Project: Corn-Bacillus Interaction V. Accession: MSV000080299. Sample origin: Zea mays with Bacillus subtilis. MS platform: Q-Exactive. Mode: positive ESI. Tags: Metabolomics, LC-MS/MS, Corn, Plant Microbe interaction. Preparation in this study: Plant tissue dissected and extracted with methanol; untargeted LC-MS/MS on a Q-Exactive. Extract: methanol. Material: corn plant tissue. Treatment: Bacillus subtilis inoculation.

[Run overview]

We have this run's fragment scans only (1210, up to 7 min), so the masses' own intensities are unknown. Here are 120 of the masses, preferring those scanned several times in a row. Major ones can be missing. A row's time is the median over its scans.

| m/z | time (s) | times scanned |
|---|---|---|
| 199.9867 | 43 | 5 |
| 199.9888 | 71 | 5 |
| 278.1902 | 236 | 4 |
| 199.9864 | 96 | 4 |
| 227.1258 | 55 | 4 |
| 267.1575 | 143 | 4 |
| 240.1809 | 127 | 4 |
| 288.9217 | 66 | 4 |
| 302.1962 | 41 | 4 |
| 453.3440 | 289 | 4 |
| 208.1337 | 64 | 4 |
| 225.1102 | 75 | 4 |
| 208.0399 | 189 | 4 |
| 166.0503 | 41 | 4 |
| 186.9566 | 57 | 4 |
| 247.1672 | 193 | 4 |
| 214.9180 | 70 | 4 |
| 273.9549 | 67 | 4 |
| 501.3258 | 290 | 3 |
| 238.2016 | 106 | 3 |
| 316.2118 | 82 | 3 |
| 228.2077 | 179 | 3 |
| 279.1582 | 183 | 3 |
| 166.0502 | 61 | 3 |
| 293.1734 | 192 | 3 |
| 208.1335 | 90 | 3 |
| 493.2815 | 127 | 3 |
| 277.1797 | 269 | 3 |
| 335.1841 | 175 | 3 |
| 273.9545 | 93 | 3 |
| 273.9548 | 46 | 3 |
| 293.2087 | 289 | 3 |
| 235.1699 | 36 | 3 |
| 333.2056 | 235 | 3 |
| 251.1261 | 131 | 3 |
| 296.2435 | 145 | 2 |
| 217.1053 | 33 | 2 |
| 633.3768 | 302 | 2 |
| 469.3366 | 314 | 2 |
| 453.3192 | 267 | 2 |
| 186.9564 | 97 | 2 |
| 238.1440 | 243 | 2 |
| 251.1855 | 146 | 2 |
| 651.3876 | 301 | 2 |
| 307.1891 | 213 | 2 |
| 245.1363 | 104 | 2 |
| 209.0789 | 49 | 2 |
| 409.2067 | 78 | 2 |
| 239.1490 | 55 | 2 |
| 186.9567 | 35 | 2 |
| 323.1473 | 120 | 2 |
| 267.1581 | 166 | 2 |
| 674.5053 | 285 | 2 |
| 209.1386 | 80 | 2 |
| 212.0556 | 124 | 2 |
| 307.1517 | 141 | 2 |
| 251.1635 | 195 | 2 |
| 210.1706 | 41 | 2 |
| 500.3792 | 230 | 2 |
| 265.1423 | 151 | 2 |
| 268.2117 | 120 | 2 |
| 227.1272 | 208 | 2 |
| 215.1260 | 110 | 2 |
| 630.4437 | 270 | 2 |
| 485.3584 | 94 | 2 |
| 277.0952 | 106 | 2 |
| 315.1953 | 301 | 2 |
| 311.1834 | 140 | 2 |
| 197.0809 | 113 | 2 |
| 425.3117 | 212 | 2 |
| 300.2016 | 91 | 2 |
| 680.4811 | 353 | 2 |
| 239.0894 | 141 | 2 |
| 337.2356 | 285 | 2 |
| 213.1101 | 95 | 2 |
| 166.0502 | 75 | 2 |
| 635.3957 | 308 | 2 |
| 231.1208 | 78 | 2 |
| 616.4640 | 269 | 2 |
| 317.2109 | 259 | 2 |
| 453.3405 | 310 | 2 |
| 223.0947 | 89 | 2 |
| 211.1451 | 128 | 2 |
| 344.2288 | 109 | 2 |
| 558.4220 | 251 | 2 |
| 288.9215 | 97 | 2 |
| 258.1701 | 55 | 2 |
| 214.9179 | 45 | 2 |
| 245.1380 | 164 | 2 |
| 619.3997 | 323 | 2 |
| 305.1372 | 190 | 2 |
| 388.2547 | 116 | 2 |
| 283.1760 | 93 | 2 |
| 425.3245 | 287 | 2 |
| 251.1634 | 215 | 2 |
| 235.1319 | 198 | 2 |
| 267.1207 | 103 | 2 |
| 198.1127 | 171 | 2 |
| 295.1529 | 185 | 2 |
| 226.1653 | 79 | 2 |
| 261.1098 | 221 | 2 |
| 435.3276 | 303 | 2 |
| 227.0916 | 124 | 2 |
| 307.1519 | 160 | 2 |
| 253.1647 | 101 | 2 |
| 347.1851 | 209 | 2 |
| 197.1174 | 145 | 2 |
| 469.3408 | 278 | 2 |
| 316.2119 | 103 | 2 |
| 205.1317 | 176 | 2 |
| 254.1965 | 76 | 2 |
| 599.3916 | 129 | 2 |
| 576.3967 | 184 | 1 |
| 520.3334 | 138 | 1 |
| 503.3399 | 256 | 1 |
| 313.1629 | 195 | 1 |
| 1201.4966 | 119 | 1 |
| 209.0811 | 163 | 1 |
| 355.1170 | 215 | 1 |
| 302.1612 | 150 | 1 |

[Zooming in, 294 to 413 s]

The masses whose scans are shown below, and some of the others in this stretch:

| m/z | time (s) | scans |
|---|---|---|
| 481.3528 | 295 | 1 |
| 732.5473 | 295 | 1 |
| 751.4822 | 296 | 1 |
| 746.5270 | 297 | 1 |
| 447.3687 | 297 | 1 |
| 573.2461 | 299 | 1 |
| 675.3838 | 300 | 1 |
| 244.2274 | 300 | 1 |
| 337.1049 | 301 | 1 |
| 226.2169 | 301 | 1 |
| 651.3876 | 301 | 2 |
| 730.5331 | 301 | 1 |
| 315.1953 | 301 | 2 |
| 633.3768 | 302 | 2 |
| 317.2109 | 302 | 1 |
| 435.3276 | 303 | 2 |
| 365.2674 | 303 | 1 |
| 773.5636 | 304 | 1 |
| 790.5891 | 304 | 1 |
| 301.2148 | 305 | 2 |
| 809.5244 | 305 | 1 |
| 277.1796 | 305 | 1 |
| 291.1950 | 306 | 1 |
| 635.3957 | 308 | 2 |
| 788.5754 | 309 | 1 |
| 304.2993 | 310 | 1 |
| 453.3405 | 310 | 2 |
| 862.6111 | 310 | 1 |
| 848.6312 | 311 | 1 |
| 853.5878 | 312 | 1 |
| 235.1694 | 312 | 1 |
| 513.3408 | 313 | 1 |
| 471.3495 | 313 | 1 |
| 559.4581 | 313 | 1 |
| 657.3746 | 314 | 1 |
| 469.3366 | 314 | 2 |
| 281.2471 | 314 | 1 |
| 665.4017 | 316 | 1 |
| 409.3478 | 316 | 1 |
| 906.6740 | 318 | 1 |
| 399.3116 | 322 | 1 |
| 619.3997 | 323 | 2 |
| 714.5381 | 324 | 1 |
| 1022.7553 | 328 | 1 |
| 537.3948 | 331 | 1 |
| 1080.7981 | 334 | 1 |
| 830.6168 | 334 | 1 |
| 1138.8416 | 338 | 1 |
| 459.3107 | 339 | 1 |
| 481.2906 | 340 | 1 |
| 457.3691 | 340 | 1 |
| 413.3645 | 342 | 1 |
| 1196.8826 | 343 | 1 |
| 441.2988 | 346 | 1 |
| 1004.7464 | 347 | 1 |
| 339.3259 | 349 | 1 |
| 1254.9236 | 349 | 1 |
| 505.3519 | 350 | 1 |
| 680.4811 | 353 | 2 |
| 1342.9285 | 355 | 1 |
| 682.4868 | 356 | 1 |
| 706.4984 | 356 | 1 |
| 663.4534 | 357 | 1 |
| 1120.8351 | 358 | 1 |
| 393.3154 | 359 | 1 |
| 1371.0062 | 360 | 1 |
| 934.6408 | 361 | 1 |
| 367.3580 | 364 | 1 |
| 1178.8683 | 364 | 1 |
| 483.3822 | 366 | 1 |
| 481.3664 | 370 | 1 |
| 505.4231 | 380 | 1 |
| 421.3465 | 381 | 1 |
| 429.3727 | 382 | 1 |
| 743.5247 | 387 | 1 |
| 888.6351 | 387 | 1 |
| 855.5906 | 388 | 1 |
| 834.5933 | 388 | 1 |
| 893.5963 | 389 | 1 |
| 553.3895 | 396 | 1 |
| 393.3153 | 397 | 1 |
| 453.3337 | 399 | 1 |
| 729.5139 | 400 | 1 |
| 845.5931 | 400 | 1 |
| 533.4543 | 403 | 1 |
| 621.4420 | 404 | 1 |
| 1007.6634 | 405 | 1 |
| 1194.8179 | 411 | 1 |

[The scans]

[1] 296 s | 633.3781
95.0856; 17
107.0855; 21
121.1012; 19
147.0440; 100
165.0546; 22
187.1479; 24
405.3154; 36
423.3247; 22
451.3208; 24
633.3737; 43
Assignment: Ion C39H53O7+, likely [M+H]+ of C39H52O7; structure open. This scan alone may not settle the call. Confidence 0.84.
Assigned peaks: m/z 95.0856 C7H11+ | m/z 107.0855 C8H11+ | m/z 121.1012 C9H13+ | m/z 147.0440 C9H7O2+ | m/z 165.0546 C9H9O3+ | m/z 187.1479 C14H19+ | m/z 405.3154 C29H41O+ | m/z 423.3247 C29H43O2+ | m/z 451.3208 C30H43O3+ | m/z 633.3737 precursor

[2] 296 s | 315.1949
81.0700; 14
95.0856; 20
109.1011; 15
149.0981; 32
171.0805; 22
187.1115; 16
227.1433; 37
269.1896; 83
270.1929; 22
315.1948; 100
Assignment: [M+H]+ of C20H26O3; a weak lead is CC(C)c1ccc2c(c1)C(=O)CC1C(C)(C(=O)O)CCCC21C or something close to it. Confidence 0.68.
Assigned peaks: m/z 81.0700 C6H9+ | m/z 95.0856 C7H11+ | m/z 109.1011 C8H13+ | m/z 171.0805 C12H11O+ | m/z 187.1115 C13H15O+ | m/z 227.1433 C16H19O+ (loss of C4H8O2) | m/z 269.1896 C19H25O+ (loss of CH2O2) | m/z 315.1948 precursor
Candidates for C20H26O3 [M+H]+, with the chance of each: CC(C)c1ccc2c(c1)C(=O)CC1C(C)(C(=O)O)CCCC21C (49%) | CC(C)c1cc2c(cc1O)C1(C)CCCC3(C)C(=O)OC(C2)C31 (6%) | CC(C)c1cc2c(cc1O)C13CCCC(C)(COC1=O)C3CC2 (4%) | not listed (41%)

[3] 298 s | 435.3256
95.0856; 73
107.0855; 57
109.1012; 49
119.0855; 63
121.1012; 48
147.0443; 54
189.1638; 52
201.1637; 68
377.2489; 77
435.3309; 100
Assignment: Candidate ion formulas, none certain: C30H43O2+ 0.88. Assuming C30H43O2+: assigned ions: 377.2489 C26H33O2+, 201.1637 C15H21+, 189.1638 C14H21+, 147.0443 C9H7O2+, 121.1012 C9H13+, 119.0855 C9H11+, 109.1012 C8H13+, 107.0855 C8H11+, 95.0856 C7H11+.

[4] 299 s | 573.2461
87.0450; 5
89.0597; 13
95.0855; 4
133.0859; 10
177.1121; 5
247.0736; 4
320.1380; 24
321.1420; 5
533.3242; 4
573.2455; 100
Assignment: Low-mass fragments fit 95.0855 C7H11+, 89.0597 C4H9O2+. Commonly read as 89.0597 (polyethylene glycol unit), though other structures fit.

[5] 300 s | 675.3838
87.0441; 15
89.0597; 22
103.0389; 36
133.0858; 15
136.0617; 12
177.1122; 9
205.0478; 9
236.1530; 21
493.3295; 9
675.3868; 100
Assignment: Low-mass fragments fit 103.0389 C4H7O3+, 89.0597 C4H9O2+, 87.0441 C4H7O2+. Commonly read as 89.0597 (polyethylene glycol unit), though other structures fit.

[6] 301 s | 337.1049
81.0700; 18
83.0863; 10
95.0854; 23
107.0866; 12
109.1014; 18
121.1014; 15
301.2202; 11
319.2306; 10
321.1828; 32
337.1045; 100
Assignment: Ion C18H18NaO5+, likely [M+Na]+ of C18H18O5; structure open.

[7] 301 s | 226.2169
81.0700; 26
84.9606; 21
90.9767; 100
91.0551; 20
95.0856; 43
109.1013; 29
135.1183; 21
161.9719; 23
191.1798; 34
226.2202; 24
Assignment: Best ion formula, uncertain: C14H28NO+. This scan alone may not settle the call.

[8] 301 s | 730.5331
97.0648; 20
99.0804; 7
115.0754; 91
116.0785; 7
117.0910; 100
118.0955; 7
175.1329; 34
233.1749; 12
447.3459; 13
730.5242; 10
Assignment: Ion C36H76NO13+, likely [M+NH4]+ of C36H72O13; structure open. This scan alone may not settle the call. Confidence 0.72.
Assigned peaks: m/z 97.0648 C6H9O+ | m/z 99.0804 C6H11O+ | m/z 115.0754 C6H11O2+ | m/z 117.0910 C6H13O2+ | m/z 175.1329 C9H19O3+ | m/z 233.1749 C12H25O4+ | m/z 730.5242 precursor

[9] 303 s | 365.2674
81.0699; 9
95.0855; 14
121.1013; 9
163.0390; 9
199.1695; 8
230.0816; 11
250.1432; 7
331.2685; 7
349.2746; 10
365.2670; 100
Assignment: Best ion formula, uncertain: C22H37O4+.

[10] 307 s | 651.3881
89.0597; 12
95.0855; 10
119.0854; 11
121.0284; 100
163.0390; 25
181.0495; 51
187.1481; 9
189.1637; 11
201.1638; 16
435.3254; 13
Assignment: Ion C39H55O8+, likely [M+H]+ of C39H54O8; structure open. This scan alone may not settle the call. Confidence 0.73.
Assigned peaks: m/z 95.0855 C7H11+ | m/z 119.0854 C9H11+ | m/z 121.0284 C7H5O2+ | m/z 163.0390 C9H7O3+ | m/z 181.0495 C9H9O4+ | m/z 187.1481 C14H19+ | m/z 189.1637 C14H21+ | m/z 201.1638 C15H21+ | m/z 435.3254 C30H43O2+

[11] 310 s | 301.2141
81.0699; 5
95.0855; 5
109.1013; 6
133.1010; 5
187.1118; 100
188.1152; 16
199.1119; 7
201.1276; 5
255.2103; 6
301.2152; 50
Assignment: Best ion formula, uncertain: C15H29N2O4+. The call may need more than this one scan. Confidence 0.63.
Assigned peaks: m/z 81.0699 C6H9+ | m/z 95.0855 C7H11+ | m/z 109.1013 C8H13+ | m/z 133.1010 C10H13+ | m/z 187.1118 C13H15O+ | m/z 201.1276 C14H17O+ | m/z 301.2152 precursor

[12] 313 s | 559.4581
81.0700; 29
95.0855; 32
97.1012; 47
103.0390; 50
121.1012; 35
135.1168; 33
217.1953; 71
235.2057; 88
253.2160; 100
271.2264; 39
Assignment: Best ion formula, uncertain: C32H63O7+. Confidence 0.53.
Assigned peaks: m/z 81.0700 C6H9+ | m/z 95.0855 C7H11+ | m/z 97.1012 C7H13+ | m/z 103.0390 C4H7O3+ | m/z 121.1012 C9H13+ | m/z 135.1168 C10H15+ | m/z 217.1953 C16H25+ | m/z 235.2057 C16H27O+ | m/z 253.2160 C16H29O2+ | m/z 271.2264 C16H31O3+
Candidates for C32H62O7 [M+H]+, with the chance of each: O=C(O)CCCCCCCCC(O)CCCCCCOC(=O)CCCCCCCCC(O)CCCCCCO (7%) | O=C(O)CCCCCCCCC(CCCCCCO)OC(=O)CCCCCCCCC(O)CCCCCCO (6%) | not listed (87%)

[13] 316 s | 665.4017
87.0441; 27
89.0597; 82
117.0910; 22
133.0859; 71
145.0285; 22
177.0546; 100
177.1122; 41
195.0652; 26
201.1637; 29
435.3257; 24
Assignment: Best ion formula, uncertain: C40H57O8+. This scan alone may not settle the call. Confidence 0.74.
Assigned peaks: m/z 87.0441 C4H7O2+ | m/z 117.0910 C6H13O2+ | m/z 145.0285 C9H5O2+ | m/z 177.0546 C10H9O3+ | m/z 195.0652 C10H11O4+ | m/z 201.1637 C15H21+ | m/z 435.3257 C30H43O2+
Candidates for C40H56O8 [M+H]+, with the chance of each: 3-O-trans-Feruloyleuscaphic acid, COc1cc(C=CC(=O)OC2C(O)CC3(C)C(CCC4(C)C3CC=C3C5C(C(=O)O)(CCC(C)C5(C)O)CCC34C)C2(C)C)ccc1O (9%) | COc1cc(C=CC(=O)OCC2(C)C(O)CCC3(C)C2CCC2(C)C3CC=C3C4C(C(=O)O)(CCC(C)C4(C)O)CCC32C)ccc1O (8%) | not listed (83%)

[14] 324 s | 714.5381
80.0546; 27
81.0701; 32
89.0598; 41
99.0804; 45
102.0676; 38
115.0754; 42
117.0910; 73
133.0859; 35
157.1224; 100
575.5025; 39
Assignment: Low-mass fragments fit 157.1224 C9H17O2+, 89.0598 C4H9O2+, 81.0701 C6H9+. Commonly read as 89.0598 (polyethylene glycol unit), though other structures fit.

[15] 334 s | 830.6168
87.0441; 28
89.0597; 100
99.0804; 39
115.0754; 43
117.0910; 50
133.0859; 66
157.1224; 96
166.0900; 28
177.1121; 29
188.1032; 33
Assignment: Low-mass fragments fit 157.1224 C9H17O2+, 89.0597 C4H9O2+, 87.0441 C4H7O2+. Commonly read as 89.0597 (polyethylene glycol unit), though other structures fit.

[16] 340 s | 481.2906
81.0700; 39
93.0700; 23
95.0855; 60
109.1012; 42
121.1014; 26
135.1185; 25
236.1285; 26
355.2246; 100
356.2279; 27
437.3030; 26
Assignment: Ion C28H42NaO5+, likely [M+Na]+ of C28H42O5; structure open. This ion alone may not settle the call. Confidence 0.83.
Assigned peaks: m/z 81.0700 C6H9+ | m/z 93.0700 C7H9+ | m/z 95.0855 C7H11+ | m/z 109.1012 C8H13+ | m/z 121.1014 C9H13+ | m/z 355.2246 C21H32NaO3+ | m/z 437.3030 C27H42NaO3+ (loss of CO2)

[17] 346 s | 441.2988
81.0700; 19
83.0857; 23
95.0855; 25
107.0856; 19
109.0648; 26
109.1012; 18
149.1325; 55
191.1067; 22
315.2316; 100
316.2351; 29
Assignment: Ion C28H41O4+, likely [M+H]+ of C28H40O4; structure open. Confidence 0.83.
Assigned peaks: m/z 81.0700 C6H9+ | m/z 83.0857 C6H11+ | m/z 95.0855 C7H11+ | m/z 107.0856 C8H11+ | m/z 109.0648 C7H9O+ | m/z 109.1012 C8H13+ | m/z 149.1325 C11H17+ | m/z 191.1067 C12H15O2+ | m/z 315.2316 C21H31O2+
Candidates for C28H40O4 [M+H]+, with the chance of each: Jiangxienone, CC(C)C(C)C=CC(C)C1CCC2C(=CC(=O)OC3(C)CCC=CC3=O)C(=O)CCC21C (16%) | not listed (84%)

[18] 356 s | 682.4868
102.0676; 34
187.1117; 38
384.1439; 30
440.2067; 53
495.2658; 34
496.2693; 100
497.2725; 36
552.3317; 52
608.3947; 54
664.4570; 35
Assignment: Best ion formula, uncertain: C42H67NO4P+. The selected precursor is its M+2 isotope peak.

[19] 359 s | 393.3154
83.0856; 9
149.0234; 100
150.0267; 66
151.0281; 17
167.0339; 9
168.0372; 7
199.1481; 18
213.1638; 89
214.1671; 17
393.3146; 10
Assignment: Best ion formula, uncertain: C28H41O+. The call may need more than this one scan. Much of the strong signal is not assigned to this ion.

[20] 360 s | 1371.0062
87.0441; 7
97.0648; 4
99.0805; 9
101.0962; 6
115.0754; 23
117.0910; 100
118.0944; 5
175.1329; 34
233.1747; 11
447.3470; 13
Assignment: [M+NH4]+ of C69H140O24, probably CC(O)COC(C)COC(C)COC(C)COC(C)COC(C)COC(C)COC(C)COC(C)COC(C)COC(C)COC(C)COC(C)COC(C)COC(C)COC(C)COC(C)COC(C)COC(C)COC(C)COC(C)COC(C)COC(C)CO. Confidence 0.72.
Assigned peaks: m/z 87.0441 C4H7O2+ | m/z 97.0648 C6H9O+ | m/z 99.0805 C6H11O+ | m/z 101.0962 C6H13O+ | m/z 115.0754 C6H11O2+ | m/z 117.0910 C6H13O2+ | m/z 175.1329 C9H19O3+ | m/z 233.1747 C12H25O4+ | m/z 447.3470 C28H47O4+
Candidates for C69H140O24 [M+NH4]+, with the chance of each: CC(O)COC(C)COC(C)COC(C)COC(C)COC(C)COC(C)COC(C)COC(C)COC(C)COC(C)COC(C)COC(C)COC(C)COC(C)COC(C)COC(C)COC(C)COC(C)COC(C)COC(C)COC(C)COC(C)CO (72%) | not listed (28%)

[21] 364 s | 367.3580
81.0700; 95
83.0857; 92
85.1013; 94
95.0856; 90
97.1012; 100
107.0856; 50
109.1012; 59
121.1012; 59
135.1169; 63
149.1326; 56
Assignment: A weak lead: FA 24:1, C24H46O2, [M+H]+. Confidence 0.54.
Assigned peaks: m/z 81.0700 C6H9+ | m/z 83.0857 C6H11+ | m/z 85.1013 C6H13+ | m/z 95.0856 C7H11+ | m/z 97.1012 C7H13+ | m/z 107.0856 C8H11+ | m/z 109.1012 C8H13+ | m/z 121.1012 C9H13+ | m/z 135.1169 C10H15+ | m/z 149.1326 C11H17+

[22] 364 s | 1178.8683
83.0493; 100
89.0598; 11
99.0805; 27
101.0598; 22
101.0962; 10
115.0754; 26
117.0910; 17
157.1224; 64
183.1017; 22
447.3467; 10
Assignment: Low-mass fragments fit 157.1224 C9H17O2+, 101.0962 C6H13O+, 101.0598 C5H9O2+, 89.0598 C4H9O2+, 83.0493 C5H7O+.

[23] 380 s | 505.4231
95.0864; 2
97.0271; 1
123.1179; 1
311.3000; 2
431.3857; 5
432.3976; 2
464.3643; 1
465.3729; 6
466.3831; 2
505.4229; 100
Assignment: Composition C30H58NaO4+; not identified further. This ion alone may not settle the call.

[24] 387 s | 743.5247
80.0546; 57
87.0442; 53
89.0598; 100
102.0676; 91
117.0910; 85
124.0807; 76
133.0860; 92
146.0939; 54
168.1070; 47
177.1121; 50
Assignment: Low-mass fragments fit 133.0860 C6H13O3+, 89.0598 C4H9O2+, 87.0442 C4H7O2+. Commonly read as 133.0860 (polyethylene glycol unit), 89.0598 (polyethylene glycol unit), though other structures fit.

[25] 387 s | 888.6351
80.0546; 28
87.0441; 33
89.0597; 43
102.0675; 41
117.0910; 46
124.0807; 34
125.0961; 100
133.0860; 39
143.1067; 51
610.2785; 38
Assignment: Low-mass fragments fit 89.0597 C4H9O2+, 87.0441 C4H7O2+. Commonly read as 89.0597 (polyethylene glycol unit), though other structures fit.

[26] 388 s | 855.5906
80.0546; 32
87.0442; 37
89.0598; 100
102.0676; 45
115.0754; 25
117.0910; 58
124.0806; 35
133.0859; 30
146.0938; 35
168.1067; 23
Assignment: Low-mass fragments fit 115.0754 C6H11O2+, 89.0598 C4H9O2+, 87.0442 C4H7O2+. Commonly read as 89.0598 (polyethylene glycol unit), though other structures fit.

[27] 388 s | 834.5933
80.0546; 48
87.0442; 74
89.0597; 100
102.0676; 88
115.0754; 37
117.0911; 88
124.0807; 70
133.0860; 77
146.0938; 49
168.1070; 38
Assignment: Low-mass fragments fit 115.0754 C6H11O2+, 89.0597 C4H9O2+, 87.0442 C4H7O2+. Commonly read as 89.0597 (polyethylene glycol unit), though other structures fit.

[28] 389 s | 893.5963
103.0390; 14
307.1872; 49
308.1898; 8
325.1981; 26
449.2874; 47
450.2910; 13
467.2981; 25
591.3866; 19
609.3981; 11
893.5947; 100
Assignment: Low-mass fragments fit 103.0390 C4H7O3+.

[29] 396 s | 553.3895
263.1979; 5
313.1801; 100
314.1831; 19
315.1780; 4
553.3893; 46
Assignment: Ion C30H58NaO5S+, likely [M+Na]+ of C30H58O5S; structure open. Confidence 0.71.
Assigned peaks: m/z 263.1979 C15H28NaO2+ | m/z 313.1801 C15H30NaO3S+ | m/z 553.3893 precursor
Candidates for C30H58O5S [M+Na]+, with the chance of each: Didodecyl 3,3'-sulphinylbispropionate, CCCCCCCCCCCCOC(=O)CC[S+]([O-])CCC(=O)OCCCCCCCCCCCC (37%) | not listed (63%)

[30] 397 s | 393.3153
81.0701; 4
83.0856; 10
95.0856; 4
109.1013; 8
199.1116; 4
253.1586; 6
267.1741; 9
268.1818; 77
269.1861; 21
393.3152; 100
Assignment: Best ion formula, uncertain: C28H41O+. This scan alone may not settle the call. Confidence 0.75.
Assigned peaks: m/z 81.0701 C6H9+ | m/z 83.0856 C6H11+ | m/z 95.0856 C7H11+ | m/z 109.1013 C8H13+ | m/z 199.1116 C14H15O+ | m/z 253.1586 C18H21O+ | m/z 267.1741 C19H23O+ | m/z 268.1818 C19H24O+• | m/z 393.3152 precursor

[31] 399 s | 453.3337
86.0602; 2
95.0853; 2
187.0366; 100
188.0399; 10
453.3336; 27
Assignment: Best ion formula, uncertain: C28H46NaO3+. Confidence 0.58.
Assigned peaks: m/z 187.0366 C9H8NaO3+ | m/z 453.3336 precursor
Candidates for C28H46O3 [M+Na]+, with the chance of each: Cc1c(O)cc2c(c1C=O)OC(C)(CCCC(C)CCCC(C)CCCC(C)C)CC2 (11%) | Cc1cc(O)c(C=O)c2c1OC(C)(CCCC(C)CCCC(C)CCCC(C)C)CC2 (10%) | CC(=O)c1c(O)ccc2c1OC(C)(CCCC(C)CCCC(C)CCCC(C)C)CC2 (6%) | CC(=O)c1cc2c(cc1O)OC(C)(CCCC(C)CCCC(C)CCCC(C)C)CC2 (4%) | not listed (69%)

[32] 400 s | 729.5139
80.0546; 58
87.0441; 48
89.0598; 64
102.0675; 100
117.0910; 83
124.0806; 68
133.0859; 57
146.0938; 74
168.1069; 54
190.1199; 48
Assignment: Low-mass fragments fit 89.0598 C4H9O2+, 87.0441 C4H7O2+. Commonly read as 89.0598 (polyethylene glycol unit), though other structures fit.

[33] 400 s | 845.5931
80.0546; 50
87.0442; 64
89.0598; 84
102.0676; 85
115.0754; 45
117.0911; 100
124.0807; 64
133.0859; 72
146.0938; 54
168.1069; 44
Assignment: Low-mass fragments fit 117.0911 C6H13O2+, 89.0598 C4H9O2+, 87.0442 C4H7O2+. Commonly read as 89.0598 (polyethylene glycol unit), though other structures fit.

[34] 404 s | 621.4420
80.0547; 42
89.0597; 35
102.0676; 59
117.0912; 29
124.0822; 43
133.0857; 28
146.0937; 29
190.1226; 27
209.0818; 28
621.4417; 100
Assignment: Low-mass fragments fit 117.0912 C6H13O2+, 89.0597 C4H9O2+. Commonly read as 89.0597 (polyethylene glycol unit), though other structures fit.

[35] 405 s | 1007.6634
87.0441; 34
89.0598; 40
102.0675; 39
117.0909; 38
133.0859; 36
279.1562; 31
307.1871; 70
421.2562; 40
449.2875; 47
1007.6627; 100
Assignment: Low-mass fragments fit 89.0598 C4H9O2+, 87.0441 C4H7O2+. Commonly read as 89.0598 (polyethylene glycol unit), though other structures fit.

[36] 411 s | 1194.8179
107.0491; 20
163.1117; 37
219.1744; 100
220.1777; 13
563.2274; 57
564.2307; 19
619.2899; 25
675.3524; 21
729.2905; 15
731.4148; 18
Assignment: [M+NH4]+ of C73H108O12, probably Antioxidant 1010, CC(C)(C)c1cc(CCC(=O)OCC(COC(=O)CCc2cc(C(C)(C)C)c(O)c(C(C)(C)C)c2)(COC(=O)CCc2cc(C(C)(C)C)c(O)c(C(C)(C)C)c2)COC(=O)CCc2cc(C(C)(C)C)c(O)c(C(C)(C)C)c2)cc(C(C)(C)C)c1O. Confidence 0.84.
Assigned peaks: m/z 107.0491 C7H7O+ hydroxybenzyl | m/z 163.1117 C11H15O+ | m/z 219.1744 C15H23O+ (piece *Cc1cc(C(C)(C)C)c(O)c(C(C)(C)C)c1) | m/z 675.3524 C40H51O9+ | m/z 729.2905 C41H45O12+ | m/z 731.4148 C44H59O9+
Candidates for C73H108O12 [M+NH4]+, with the chance of each: Antioxidant 1010, CC(C)(C)c1cc(CCC(=O)OCC(COC(=O)CCc2cc(C(C)(C)C)c(O)c(C(C)(C)C)c2)(COC(=O)CCc2cc(C(C)(C)C)c(O)c(C(C)(C)C)c2)COC(=O)CCc2cc(C(C)(C)C)c(O)c(C(C)(C)C)c2)cc(C(C)(C)C)c1O (84%) | not listed (16%)

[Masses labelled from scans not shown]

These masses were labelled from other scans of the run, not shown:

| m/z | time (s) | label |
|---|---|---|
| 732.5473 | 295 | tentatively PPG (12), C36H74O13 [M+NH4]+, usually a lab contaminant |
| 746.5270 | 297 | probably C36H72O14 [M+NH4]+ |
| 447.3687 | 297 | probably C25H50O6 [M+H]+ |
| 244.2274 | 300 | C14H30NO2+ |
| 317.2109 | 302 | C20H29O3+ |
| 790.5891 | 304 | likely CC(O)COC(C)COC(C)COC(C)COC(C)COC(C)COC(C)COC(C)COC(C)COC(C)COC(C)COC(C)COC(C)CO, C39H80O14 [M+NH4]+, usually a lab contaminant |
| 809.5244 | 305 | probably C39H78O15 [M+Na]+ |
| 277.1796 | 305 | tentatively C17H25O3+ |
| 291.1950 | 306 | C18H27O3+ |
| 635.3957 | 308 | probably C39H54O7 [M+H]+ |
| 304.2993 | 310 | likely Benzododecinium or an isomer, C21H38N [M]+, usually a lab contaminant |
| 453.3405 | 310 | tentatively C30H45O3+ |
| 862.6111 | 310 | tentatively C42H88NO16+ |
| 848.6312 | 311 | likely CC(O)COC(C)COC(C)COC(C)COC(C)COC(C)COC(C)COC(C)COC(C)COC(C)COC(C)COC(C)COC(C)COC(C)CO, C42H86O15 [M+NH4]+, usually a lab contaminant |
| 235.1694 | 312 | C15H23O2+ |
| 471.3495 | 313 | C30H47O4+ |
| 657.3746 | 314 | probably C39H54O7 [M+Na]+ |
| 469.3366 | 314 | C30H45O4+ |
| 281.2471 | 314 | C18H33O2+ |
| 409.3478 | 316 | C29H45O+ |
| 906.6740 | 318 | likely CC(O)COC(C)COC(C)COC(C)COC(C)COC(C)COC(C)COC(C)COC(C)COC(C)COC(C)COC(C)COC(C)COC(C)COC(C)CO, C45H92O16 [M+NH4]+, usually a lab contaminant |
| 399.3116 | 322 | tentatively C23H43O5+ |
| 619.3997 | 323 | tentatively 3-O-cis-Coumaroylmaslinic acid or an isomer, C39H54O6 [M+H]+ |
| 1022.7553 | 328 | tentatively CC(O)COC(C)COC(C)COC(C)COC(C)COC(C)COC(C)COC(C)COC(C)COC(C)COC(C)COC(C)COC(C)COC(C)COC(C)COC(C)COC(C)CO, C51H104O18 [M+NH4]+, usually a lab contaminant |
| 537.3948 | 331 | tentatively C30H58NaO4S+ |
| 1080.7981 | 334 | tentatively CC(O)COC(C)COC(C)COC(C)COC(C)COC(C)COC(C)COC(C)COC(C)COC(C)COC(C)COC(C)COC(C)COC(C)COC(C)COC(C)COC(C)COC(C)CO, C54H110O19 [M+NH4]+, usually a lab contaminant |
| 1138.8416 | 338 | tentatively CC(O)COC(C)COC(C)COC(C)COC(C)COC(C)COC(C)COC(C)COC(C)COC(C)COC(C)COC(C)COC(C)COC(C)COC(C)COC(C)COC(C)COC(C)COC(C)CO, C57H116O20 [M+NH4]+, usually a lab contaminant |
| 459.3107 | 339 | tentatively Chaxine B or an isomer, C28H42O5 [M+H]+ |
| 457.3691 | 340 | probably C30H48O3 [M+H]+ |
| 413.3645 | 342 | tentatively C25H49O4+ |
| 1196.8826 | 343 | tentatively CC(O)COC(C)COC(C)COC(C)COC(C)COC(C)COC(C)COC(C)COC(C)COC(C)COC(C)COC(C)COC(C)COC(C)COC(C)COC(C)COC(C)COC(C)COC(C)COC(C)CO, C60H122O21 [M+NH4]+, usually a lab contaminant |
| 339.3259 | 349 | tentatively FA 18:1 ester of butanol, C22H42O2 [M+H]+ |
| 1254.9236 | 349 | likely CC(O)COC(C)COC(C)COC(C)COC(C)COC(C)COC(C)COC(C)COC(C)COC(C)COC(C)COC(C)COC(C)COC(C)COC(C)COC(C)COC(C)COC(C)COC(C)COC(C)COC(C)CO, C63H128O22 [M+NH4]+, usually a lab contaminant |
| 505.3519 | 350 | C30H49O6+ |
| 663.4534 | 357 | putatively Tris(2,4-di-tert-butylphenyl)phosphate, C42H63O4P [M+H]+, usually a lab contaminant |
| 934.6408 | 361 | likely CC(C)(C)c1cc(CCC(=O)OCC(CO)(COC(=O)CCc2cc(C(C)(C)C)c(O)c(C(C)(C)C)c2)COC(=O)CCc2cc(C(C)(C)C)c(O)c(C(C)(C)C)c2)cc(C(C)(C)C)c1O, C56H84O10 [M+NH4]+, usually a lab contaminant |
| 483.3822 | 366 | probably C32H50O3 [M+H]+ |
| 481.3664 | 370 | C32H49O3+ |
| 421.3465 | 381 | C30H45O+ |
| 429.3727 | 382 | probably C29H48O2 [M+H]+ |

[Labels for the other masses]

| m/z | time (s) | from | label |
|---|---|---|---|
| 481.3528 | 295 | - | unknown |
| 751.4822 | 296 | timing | probably [M+Na]+ of the molecule that gives 746.5270 (C36H72O14) |
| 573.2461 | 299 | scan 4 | unknown |
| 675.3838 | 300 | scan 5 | unknown |
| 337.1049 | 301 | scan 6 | probably C18H18O5 [M+Na]+ |
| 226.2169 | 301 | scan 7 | tentatively C14H28NO+ |
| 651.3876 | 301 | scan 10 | probably C39H54O8 [M+H]+ |
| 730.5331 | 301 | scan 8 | probably C36H72O13 [M+NH4]+ |
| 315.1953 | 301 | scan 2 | tentatively CC(C)c1ccc2c(c1)C(=O)CC1C(C)(C(=O)O)CCCC21C or an isomer, C20H26O3 [M+H]+ |
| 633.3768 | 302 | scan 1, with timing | probably [M+H-H2O]+ of the molecule that gives 651.3876 (C39H54O8) |
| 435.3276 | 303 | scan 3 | unknown |
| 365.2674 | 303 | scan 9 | tentatively C22H37O4+ |
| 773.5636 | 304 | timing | probably [M+H]+ of the molecule that gives 790.5891 (C39H80O14), usually a lab contaminant |
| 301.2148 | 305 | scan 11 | tentatively C15H29N2O4+ |
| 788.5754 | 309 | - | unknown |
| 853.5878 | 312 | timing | probably [M+Na]+ of the molecule that gives 848.6312 (C42H86O15), usually a lab contaminant |
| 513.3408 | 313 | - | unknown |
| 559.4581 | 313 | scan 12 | tentatively C32H63O7+ |
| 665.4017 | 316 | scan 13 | tentatively C40H57O8+ |
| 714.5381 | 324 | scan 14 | unknown |
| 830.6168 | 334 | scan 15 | unknown |
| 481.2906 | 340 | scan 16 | probably C28H42O5 [M+Na]+ |
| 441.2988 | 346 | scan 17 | probably C28H40O4 [M+H]+ |
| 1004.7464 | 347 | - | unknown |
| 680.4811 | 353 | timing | probably [M+NH4]+ of the molecule that gives 663.4534 (putatively Tris(2,4-di-tert-butylphenyl)phosphate), usually a lab contaminant |
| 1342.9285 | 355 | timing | probably [2M+NH4]+ of the molecule that gives 663.4534 (putatively Tris(2,4-di-tert-butylphenyl)phosphate), usually a lab contaminant |
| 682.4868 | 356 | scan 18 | perhaps an isotope peak of C42H67NO4P+ |
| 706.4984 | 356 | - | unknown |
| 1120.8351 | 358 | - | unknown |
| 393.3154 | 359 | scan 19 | tentatively C28H41O+ (the spectrum may be mixed) |
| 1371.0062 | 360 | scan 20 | likely CC(O)COC(C)COC(C)COC(C)COC(C)COC(C)COC(C)COC(C)COC(C)COC(C)COC(C)COC(C)COC(C)COC(C)COC(C)COC(C)COC(C)COC(C)COC(C)COC(C)COC(C)COC(C)COC(C)CO, C69H140O24 [M+NH4]+, usually a lab contaminant |
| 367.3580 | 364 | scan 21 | tentatively FA 24:1, C24H46O2 [M+H]+ |
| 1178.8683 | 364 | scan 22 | unknown |
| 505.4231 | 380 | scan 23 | probably C30H58NaO4+ |
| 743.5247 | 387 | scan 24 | unknown |
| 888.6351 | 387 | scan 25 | unknown |
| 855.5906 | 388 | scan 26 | unknown |
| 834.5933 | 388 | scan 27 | unknown |
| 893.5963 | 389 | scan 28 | unknown |
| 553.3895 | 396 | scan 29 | probably C30H58O5S [M+Na]+ |
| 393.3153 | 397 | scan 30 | tentatively C28H41O+ |
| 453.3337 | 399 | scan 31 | tentatively C28H46NaO3+ |
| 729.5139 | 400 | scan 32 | unknown |
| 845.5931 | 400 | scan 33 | unknown |
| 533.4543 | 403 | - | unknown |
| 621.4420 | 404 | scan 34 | unknown |
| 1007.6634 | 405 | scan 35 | unknown |
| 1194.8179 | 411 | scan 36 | likely Antioxidant 1010, C73H108O12 [M+NH4]+, usually a lab contaminant |

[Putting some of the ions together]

- At 297 s, 2 masses probably come from one molecule, C36H72O14: 746.5270 [M+NH4]+ and 751.4822 [M+Na]+.
- At 301 s, 2 masses probably come from one molecule, C39H54O8: 651.3876 [M+H]+ and 633.3768 [M+H-H2O]+.
- At 304 s, 2 masses probably come from one molecule, likely CC(O)COC(C)COC(C)COC(C)COC(C)COC(C)COC(C)COC(C)COC(C)COC(C)COC(C)COC(C)COC(C)CO (C39H80O14), usually a lab contaminant: 790.5891 [M+NH4]+ and 773.5636 [M+H]+.
- At 311 s, 2 masses probably come from one molecule, likely CC(O)COC(C)COC(C)COC(C)COC(C)COC(C)COC(C)COC(C)COC(C)COC(C)COC(C)COC(C)COC(C)COC(C)CO (C42H86O15), usually a lab contaminant: 848.6312 [M+NH4]+ and 853.5878 [M+Na]+.
- At 357 s, 3 masses probably come from one molecule, putatively Tris(2,4-di-tert-butylphenyl)phosphate (C42H63O4P), usually a lab contaminant: 663.4534 [M+H]+, 680.4811 [M+NH4]+ and 1342.9285 [2M+NH4]+.